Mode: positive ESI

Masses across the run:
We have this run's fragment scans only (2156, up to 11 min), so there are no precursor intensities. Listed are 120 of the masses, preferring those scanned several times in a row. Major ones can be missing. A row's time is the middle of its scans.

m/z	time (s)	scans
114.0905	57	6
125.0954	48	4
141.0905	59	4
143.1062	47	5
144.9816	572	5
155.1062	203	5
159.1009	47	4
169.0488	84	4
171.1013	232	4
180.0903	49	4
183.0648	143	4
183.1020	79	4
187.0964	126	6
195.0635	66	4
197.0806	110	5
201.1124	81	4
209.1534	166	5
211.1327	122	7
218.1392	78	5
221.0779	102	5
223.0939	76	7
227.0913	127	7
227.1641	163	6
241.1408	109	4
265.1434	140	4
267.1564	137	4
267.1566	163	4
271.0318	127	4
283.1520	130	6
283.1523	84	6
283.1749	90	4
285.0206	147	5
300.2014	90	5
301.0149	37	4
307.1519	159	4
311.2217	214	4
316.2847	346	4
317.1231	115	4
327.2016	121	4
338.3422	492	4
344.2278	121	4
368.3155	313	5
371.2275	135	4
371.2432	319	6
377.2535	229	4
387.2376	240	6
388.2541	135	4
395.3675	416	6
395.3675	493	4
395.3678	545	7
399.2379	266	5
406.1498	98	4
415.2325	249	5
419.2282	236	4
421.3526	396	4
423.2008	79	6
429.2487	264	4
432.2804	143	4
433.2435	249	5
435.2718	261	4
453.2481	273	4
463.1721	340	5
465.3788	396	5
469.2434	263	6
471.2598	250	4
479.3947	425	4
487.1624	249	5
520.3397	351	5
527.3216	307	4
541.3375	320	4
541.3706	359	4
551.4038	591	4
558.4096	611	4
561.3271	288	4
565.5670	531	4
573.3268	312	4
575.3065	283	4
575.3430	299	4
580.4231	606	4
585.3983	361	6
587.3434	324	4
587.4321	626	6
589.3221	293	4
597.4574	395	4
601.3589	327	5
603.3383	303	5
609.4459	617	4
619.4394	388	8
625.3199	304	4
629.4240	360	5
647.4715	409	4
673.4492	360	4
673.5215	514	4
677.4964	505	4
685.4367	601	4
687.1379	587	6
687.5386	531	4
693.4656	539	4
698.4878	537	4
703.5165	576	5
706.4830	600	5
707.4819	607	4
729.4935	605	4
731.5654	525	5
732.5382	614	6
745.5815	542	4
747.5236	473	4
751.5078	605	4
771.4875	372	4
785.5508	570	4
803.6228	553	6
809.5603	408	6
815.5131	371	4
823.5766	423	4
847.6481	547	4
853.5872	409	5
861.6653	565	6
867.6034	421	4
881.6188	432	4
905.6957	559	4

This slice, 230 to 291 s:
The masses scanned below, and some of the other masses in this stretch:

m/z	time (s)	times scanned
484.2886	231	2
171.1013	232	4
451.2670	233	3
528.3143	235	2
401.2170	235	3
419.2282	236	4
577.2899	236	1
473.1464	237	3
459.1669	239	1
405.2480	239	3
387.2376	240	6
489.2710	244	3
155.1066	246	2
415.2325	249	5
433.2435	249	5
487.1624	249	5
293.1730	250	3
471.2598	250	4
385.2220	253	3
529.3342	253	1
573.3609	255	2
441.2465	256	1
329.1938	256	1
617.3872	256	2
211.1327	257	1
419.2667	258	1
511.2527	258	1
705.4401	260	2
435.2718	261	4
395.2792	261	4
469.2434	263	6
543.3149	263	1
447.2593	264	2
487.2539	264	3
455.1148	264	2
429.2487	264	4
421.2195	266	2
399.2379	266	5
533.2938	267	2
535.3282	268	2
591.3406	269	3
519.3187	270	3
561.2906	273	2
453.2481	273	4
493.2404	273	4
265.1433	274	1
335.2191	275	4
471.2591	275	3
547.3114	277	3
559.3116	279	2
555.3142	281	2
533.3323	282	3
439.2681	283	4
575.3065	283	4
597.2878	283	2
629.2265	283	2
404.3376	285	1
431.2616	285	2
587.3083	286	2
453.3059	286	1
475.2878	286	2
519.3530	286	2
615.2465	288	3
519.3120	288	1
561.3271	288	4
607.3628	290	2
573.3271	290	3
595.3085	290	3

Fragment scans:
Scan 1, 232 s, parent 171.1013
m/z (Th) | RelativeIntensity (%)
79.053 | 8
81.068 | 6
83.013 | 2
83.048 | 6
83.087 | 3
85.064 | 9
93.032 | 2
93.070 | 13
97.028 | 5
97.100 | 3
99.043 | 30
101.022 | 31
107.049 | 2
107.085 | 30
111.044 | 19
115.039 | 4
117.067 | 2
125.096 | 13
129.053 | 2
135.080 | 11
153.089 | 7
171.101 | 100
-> The ion is C9H15O3+.
Peaks: 171.101 C9H15O3+ precursor | 135.080 C9H11O+ (2 H2O lost) | 125.096 C8H13O+ (CH2O2 lost) | 115.039 C5H7O3+ (C4H8 lost) | 111.044 C6H7O2+ (C3H8O lost) | 107.085 C8H11+ (CH2O2 + H2O lost) | 107.049 C7H7O+ | 101.022 C4H5O3+ (C5H10 lost) | 99.043 C5H7O2+ (C4H8O lost) | 97.100 C7H13+ (C2H2O3 lost) | 97.028 C5H5O2+ (C4H10O lost) | 93.070 C7H9+ (C2H6O3 lost) | 93.032 C6H5O+ | 85.064 C5H9O+ (C4H6O2 lost) | 83.048 C5H7O+ (C4H8O2 lost) | 83.013 C4H3O2+ (C5H12O lost) | 79.053 C6H7+ (C3H8O3 lost)

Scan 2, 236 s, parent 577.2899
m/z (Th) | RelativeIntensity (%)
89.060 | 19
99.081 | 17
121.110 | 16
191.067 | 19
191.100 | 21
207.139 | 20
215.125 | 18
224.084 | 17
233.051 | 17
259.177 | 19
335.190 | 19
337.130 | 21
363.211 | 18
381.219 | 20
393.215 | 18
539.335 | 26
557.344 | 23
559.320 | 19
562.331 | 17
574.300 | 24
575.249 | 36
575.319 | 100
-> Low-mass fragments fit 99.081 C6H11O+, 89.060 C4H9O2+. Possible markers: 89.060 (polyethylene glycol unit).

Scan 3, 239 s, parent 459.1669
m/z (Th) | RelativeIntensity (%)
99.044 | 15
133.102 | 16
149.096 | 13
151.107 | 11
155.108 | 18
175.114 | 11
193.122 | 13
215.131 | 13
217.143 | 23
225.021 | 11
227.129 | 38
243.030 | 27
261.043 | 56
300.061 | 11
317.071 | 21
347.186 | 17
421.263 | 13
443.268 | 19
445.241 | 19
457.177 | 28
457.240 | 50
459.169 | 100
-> Low-mass fragments fit 151.107 C5H15N2O3+, 149.096 C10H13O+.

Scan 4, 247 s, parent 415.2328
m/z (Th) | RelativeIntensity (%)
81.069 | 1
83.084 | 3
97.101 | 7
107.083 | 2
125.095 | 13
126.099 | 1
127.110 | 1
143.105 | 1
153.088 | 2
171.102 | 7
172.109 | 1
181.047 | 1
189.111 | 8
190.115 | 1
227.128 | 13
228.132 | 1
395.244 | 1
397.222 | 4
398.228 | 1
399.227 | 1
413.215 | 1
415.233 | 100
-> The ion is C21H35O8+.
Peaks: 415.233 C21H35O8+ precursor | 397.222 C21H33O7+ (H2O lost) | 227.128 C12H19O4+ | 189.111 C9H17O4+ | 171.102 C9H15O3+ | 125.095 C8H13O+ | 97.101 C7H13+ | 81.069 C6H9+

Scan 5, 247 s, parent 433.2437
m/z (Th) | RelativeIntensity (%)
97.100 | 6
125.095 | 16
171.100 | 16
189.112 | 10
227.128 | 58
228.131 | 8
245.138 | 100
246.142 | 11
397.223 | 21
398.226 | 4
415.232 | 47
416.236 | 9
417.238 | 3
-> Ion formula probably C21H37O9+.
Peaks: 415.232 C21H35O8+ (H2O lost) | 397.223 C21H33O7+ (2 H2O lost) | 245.138 C12H21O5+ | 189.112 C9H17O4+ | 171.100 C9H15O3+ | 125.095 C8H13O+ | 97.100 C7H13+

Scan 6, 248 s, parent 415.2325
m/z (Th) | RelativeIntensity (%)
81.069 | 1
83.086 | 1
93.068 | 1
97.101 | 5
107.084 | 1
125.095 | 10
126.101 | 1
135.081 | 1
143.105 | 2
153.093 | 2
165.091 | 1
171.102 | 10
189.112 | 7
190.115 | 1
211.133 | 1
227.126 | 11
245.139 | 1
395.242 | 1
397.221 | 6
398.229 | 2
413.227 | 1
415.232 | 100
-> The ion is C21H35O8+.
Peaks: 415.232 C21H35O8+ precursor | 398.229 C21H34O7+• | 397.221 C21H33O7+ (H2O lost) | 227.126 C12H19O4+ | 211.133 C12H19O3+ | 189.112 C9H17O4+ | 165.091 C10H13O2+ | 125.095 C8H13O+ | 97.101 C7H13+ | 83.086 C6H11+

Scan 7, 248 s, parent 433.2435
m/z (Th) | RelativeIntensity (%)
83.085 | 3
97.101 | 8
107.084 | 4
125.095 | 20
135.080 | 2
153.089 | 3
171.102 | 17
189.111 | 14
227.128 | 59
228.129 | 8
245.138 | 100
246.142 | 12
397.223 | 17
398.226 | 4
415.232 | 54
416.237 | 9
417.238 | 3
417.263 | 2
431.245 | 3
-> Ion formula probably C21H37O9+.
Peaks: 415.232 C21H35O8+ (H2O lost) | 245.138 C12H21O5+ | 227.128 C12H19O4+ | 189.111 C9H17O4+ | 171.102 C9H15O3+ | 125.095 C8H13O+ | 97.101 C7H13+

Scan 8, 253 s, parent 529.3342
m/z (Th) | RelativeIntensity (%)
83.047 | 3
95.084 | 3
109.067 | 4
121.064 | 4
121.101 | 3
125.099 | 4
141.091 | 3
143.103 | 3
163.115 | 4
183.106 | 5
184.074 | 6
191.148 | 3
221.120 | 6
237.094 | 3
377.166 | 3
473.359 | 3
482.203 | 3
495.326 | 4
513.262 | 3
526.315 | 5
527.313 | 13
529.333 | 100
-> Low-mass fragments fit 141.091 C8H13O2+, 121.101 C9H13+.

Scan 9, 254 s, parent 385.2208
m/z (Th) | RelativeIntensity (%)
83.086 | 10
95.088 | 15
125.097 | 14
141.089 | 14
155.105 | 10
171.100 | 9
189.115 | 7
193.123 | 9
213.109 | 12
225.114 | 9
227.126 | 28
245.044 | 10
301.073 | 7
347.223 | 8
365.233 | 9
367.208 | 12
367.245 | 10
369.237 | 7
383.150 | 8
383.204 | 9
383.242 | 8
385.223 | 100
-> Ion formula probably C20H33O7+. This scan alone may not settle the call.

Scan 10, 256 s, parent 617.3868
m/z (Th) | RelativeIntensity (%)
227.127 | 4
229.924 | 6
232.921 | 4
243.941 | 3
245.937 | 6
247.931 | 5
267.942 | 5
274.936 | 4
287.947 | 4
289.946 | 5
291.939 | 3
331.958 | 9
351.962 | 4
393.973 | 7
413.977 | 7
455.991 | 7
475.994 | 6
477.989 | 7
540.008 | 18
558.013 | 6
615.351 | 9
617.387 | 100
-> Ion formula probably C30H58NaO11+. This scan alone may not settle the call.

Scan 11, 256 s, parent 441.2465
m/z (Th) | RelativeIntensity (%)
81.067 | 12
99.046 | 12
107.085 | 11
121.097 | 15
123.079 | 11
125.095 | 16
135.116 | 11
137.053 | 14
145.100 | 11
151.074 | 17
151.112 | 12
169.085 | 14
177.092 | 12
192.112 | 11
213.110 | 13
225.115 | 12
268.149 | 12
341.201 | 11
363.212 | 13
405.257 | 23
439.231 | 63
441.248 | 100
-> Ion formula probably C22H34N4NaO4+. This ion alone may not settle the call.
Peaks: 441.248 C22H34N4NaO4+ precursor | 363.212 C17H30N3NaO4+• | 225.115 C15H15NO+• | 213.110 C10H14N4Na+ | 192.112 C10H14N3O+ | 169.085 C9H13O3+ | 151.112 C10H15O+ | 151.074 C9H11O2+ | 135.116 C10H15+ | 125.095 C8H13O+ | 123.079 C8H11O+ | 121.097 C4H13N2O2+ | 107.085 C8H11+

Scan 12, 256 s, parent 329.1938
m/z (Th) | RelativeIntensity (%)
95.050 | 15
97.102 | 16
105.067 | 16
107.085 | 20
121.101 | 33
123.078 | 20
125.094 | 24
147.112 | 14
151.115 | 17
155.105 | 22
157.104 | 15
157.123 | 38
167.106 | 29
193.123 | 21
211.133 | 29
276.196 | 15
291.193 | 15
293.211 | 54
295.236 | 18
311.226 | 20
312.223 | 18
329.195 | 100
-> Low-mass fragments fit 147.112 C6H15N2O2+, 121.101 C9H13+, 107.085 C8H11+, 97.102 C7H13+.

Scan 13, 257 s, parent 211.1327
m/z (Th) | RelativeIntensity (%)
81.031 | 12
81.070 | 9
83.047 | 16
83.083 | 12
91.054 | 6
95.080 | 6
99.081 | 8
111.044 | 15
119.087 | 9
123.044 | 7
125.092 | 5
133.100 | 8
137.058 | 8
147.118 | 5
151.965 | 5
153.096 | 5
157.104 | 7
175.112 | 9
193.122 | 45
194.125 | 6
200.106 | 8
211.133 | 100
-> The ion is C12H19O3+.

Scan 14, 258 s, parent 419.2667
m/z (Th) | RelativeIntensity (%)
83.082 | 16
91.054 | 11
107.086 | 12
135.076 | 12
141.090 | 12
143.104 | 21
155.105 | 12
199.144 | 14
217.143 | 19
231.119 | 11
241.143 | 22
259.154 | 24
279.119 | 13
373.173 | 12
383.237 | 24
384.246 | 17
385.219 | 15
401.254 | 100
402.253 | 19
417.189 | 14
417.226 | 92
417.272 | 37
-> Ion formula probably C22H35N4O4+. This scan alone may not settle the call.

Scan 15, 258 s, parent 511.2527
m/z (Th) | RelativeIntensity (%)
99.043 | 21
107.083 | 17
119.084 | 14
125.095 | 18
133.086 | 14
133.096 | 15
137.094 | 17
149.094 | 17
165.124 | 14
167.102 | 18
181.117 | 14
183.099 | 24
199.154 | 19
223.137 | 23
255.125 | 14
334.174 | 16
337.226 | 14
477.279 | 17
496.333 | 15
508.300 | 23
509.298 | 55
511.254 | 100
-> Low-mass fragments fit 133.096 C5H13N2O2+, 119.084 C9H11+.

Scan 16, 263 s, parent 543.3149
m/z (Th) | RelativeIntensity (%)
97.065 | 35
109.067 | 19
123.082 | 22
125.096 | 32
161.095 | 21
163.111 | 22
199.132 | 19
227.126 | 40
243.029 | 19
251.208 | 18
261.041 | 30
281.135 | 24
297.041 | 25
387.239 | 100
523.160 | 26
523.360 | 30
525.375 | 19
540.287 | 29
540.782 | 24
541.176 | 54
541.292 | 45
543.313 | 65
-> Low-mass fragments fit 125.096 C8H13O+, 97.065 C6H9O+.

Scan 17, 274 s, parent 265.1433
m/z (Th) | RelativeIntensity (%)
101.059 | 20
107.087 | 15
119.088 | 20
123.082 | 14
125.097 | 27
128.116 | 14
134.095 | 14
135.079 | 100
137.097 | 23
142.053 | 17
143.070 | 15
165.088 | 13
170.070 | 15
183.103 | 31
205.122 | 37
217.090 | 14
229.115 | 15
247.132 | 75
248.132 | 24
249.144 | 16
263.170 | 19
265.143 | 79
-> The ion is C15H21O4+. Some main peaks are unassigned, so the spectrum may be mixed.

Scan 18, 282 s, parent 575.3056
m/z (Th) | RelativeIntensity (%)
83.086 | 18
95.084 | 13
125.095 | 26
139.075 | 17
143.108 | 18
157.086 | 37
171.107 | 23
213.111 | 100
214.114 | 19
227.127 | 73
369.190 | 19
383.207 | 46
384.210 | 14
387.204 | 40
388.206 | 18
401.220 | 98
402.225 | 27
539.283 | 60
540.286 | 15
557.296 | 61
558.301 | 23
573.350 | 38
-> Ion formula probably C28H47O12+.
Peaks: 557.296 C28H45O11+ (H2O lost) | 539.283 C28H43O10+ (2 H2O lost) | 383.207 C20H31O7+ | 369.190 C19H29O7+ | 227.127 C12H19O4+ | 213.111 C11H17O4+ | 157.086 C8H13O3+ | 139.075 C8H11O2+ | 125.095 C8H13O+ | 83.086 C6H11+

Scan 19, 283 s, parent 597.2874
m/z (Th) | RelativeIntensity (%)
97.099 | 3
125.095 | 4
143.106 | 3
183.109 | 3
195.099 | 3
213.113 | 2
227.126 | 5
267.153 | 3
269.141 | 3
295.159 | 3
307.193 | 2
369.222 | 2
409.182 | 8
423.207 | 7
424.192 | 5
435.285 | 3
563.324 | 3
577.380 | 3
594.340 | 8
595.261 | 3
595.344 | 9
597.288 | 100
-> Ion formula probably C28H46NaO12+. This scan alone may not settle the call.

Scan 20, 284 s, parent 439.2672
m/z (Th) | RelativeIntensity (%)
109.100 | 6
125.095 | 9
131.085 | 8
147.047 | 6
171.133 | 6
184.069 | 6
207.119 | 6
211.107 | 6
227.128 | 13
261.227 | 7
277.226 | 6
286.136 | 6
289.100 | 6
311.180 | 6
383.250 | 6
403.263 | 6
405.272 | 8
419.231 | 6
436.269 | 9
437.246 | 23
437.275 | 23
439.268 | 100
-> Low-mass fragments fit 131.085 C10H11+.

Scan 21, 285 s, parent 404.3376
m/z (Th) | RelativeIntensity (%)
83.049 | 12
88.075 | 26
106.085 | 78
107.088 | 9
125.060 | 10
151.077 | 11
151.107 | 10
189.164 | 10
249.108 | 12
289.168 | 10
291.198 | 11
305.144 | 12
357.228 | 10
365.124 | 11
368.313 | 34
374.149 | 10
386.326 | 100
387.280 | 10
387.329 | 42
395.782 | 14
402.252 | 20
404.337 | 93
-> The ion is C22H46NO5+.
Peaks: 404.337 C22H46NO5+ precursor | 386.326 C22H44NO4+ (H2O lost) | 368.313 C22H42NO3+ (2 H2O lost) | 189.164 C14H21+ | 125.060 C7H9O2+ | 106.085 C4H12NO2+ | 88.075 C4H10NO+ | 83.049 C5H7O+

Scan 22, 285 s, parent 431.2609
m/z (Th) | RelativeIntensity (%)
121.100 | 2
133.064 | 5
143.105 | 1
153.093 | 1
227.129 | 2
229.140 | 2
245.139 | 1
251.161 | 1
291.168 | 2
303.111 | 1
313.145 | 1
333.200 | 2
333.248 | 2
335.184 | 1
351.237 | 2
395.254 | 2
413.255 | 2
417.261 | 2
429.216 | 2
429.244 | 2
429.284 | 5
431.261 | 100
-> Ion formula probably C20H40NaO8+. This ion alone may not settle the call.

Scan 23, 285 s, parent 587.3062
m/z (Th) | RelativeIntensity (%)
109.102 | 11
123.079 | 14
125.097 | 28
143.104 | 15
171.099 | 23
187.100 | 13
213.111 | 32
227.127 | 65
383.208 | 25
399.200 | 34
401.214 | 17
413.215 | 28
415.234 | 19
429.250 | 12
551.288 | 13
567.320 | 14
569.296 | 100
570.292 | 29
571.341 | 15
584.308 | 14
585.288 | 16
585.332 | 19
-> Ion formula probably C29H47O12+.
Peaks: 569.296 C29H45O11+ (H2O lost) | 413.215 C21H33O8+ | 401.214 C20H33O8+ | 399.200 C20H31O8+ | 227.127 C12H19O4+ | 213.111 C11H17O4+ | 123.079 C8H11O+

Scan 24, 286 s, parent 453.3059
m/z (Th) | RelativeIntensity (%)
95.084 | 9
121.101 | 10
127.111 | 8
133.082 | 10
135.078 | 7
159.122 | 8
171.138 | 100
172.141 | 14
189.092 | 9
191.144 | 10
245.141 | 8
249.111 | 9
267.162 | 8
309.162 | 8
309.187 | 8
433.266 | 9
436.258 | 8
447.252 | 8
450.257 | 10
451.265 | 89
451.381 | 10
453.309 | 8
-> Ion formula probably C22H45O9+. This ion alone may not settle the call.

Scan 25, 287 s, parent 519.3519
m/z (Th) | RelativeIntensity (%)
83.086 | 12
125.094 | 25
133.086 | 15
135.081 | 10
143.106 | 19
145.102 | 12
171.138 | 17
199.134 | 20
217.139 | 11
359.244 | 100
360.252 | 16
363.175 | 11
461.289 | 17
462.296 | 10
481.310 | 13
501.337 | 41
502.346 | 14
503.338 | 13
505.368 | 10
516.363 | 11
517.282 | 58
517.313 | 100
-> Ion formula probably C27H51O9+. This scan alone may not settle the call.

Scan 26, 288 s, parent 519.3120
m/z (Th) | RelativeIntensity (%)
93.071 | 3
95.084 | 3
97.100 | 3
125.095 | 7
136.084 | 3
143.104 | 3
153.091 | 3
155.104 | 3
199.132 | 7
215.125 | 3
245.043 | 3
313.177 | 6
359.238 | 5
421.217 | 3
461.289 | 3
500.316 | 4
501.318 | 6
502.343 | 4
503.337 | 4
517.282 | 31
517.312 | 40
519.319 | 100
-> Low-mass fragments fit 153.091 C9H13O2+.

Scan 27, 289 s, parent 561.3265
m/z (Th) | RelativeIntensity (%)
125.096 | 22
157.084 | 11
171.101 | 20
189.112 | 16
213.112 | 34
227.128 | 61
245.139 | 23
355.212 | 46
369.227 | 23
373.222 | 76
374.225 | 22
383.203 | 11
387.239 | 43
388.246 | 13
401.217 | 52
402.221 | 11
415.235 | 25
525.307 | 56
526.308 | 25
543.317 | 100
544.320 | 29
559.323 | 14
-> The ion is C28H49O11+. Likely class: Glycerolipids.
Peaks: 525.307 C28H45O9+ (2 H2O lost) | 401.217 C20H33O8+ | 373.222 C19H33O7+ | 369.227 C20H33O6+ | 355.212 C19H31O6+ | 245.139 C12H21O5+ | 213.112 C11H17O4+ | 189.112 C9H17O4+ | 171.101 C9H15O3+ | 125.096 C8H13O+

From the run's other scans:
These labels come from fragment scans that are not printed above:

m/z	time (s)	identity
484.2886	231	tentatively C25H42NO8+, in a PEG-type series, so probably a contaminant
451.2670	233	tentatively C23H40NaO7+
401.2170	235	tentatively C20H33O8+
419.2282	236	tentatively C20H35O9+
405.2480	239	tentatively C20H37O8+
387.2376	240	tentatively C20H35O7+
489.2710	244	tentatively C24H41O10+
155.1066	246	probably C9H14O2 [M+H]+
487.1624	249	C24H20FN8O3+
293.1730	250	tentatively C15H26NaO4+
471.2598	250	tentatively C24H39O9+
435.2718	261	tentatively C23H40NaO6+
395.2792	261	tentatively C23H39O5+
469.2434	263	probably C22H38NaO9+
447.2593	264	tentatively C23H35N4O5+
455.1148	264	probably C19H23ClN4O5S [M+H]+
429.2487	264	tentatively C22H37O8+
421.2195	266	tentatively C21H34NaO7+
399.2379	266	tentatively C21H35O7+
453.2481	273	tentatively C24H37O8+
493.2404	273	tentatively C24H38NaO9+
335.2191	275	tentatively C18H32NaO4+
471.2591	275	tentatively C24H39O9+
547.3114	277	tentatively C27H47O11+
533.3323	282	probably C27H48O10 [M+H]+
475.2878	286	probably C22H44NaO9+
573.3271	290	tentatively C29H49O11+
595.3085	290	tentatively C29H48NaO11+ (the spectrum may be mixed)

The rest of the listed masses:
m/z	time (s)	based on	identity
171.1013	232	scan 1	C9H15O3+
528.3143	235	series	likely a PEG-type polymer or detergent, in a series with steps of C2H4O
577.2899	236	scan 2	no label
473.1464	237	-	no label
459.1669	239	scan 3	no label
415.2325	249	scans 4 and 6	C21H35O8+
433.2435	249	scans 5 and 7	tentatively C21H37O9+
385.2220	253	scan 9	tentatively C20H33O7+
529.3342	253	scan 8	no label
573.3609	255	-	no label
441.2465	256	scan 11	tentatively C22H34N4NaO4+
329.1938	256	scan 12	no label
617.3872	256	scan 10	tentatively C30H58NaO11+
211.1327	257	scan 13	probably C12H19O3+
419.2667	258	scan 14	tentatively C22H35N4O4+
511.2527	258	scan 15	no label
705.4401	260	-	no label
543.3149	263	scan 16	no label
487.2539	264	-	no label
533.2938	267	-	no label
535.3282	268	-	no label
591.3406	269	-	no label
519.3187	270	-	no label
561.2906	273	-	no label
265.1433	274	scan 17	probably C15H21O4+ (the spectrum may be mixed)
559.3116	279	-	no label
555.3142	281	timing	probably [M+Na]+ of the molecule that gives 533.3323 (C27H48O10)
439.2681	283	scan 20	no label
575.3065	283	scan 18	tentatively C28H47O12+
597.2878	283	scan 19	tentatively C28H46NaO12+
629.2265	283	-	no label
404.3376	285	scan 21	C22H46NO5+
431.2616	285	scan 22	tentatively C20H40NaO8+
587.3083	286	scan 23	tentatively C29H47O12+
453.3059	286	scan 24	tentatively C22H45O9+
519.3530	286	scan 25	tentatively C27H51O9+
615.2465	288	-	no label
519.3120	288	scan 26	no label
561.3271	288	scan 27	C28H49O11+
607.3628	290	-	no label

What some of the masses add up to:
- At 282 s, 2 masses probably come from one molecule, C27H48O10: 533.3323 [M+H]+ and 555.3142 [M+Na]+.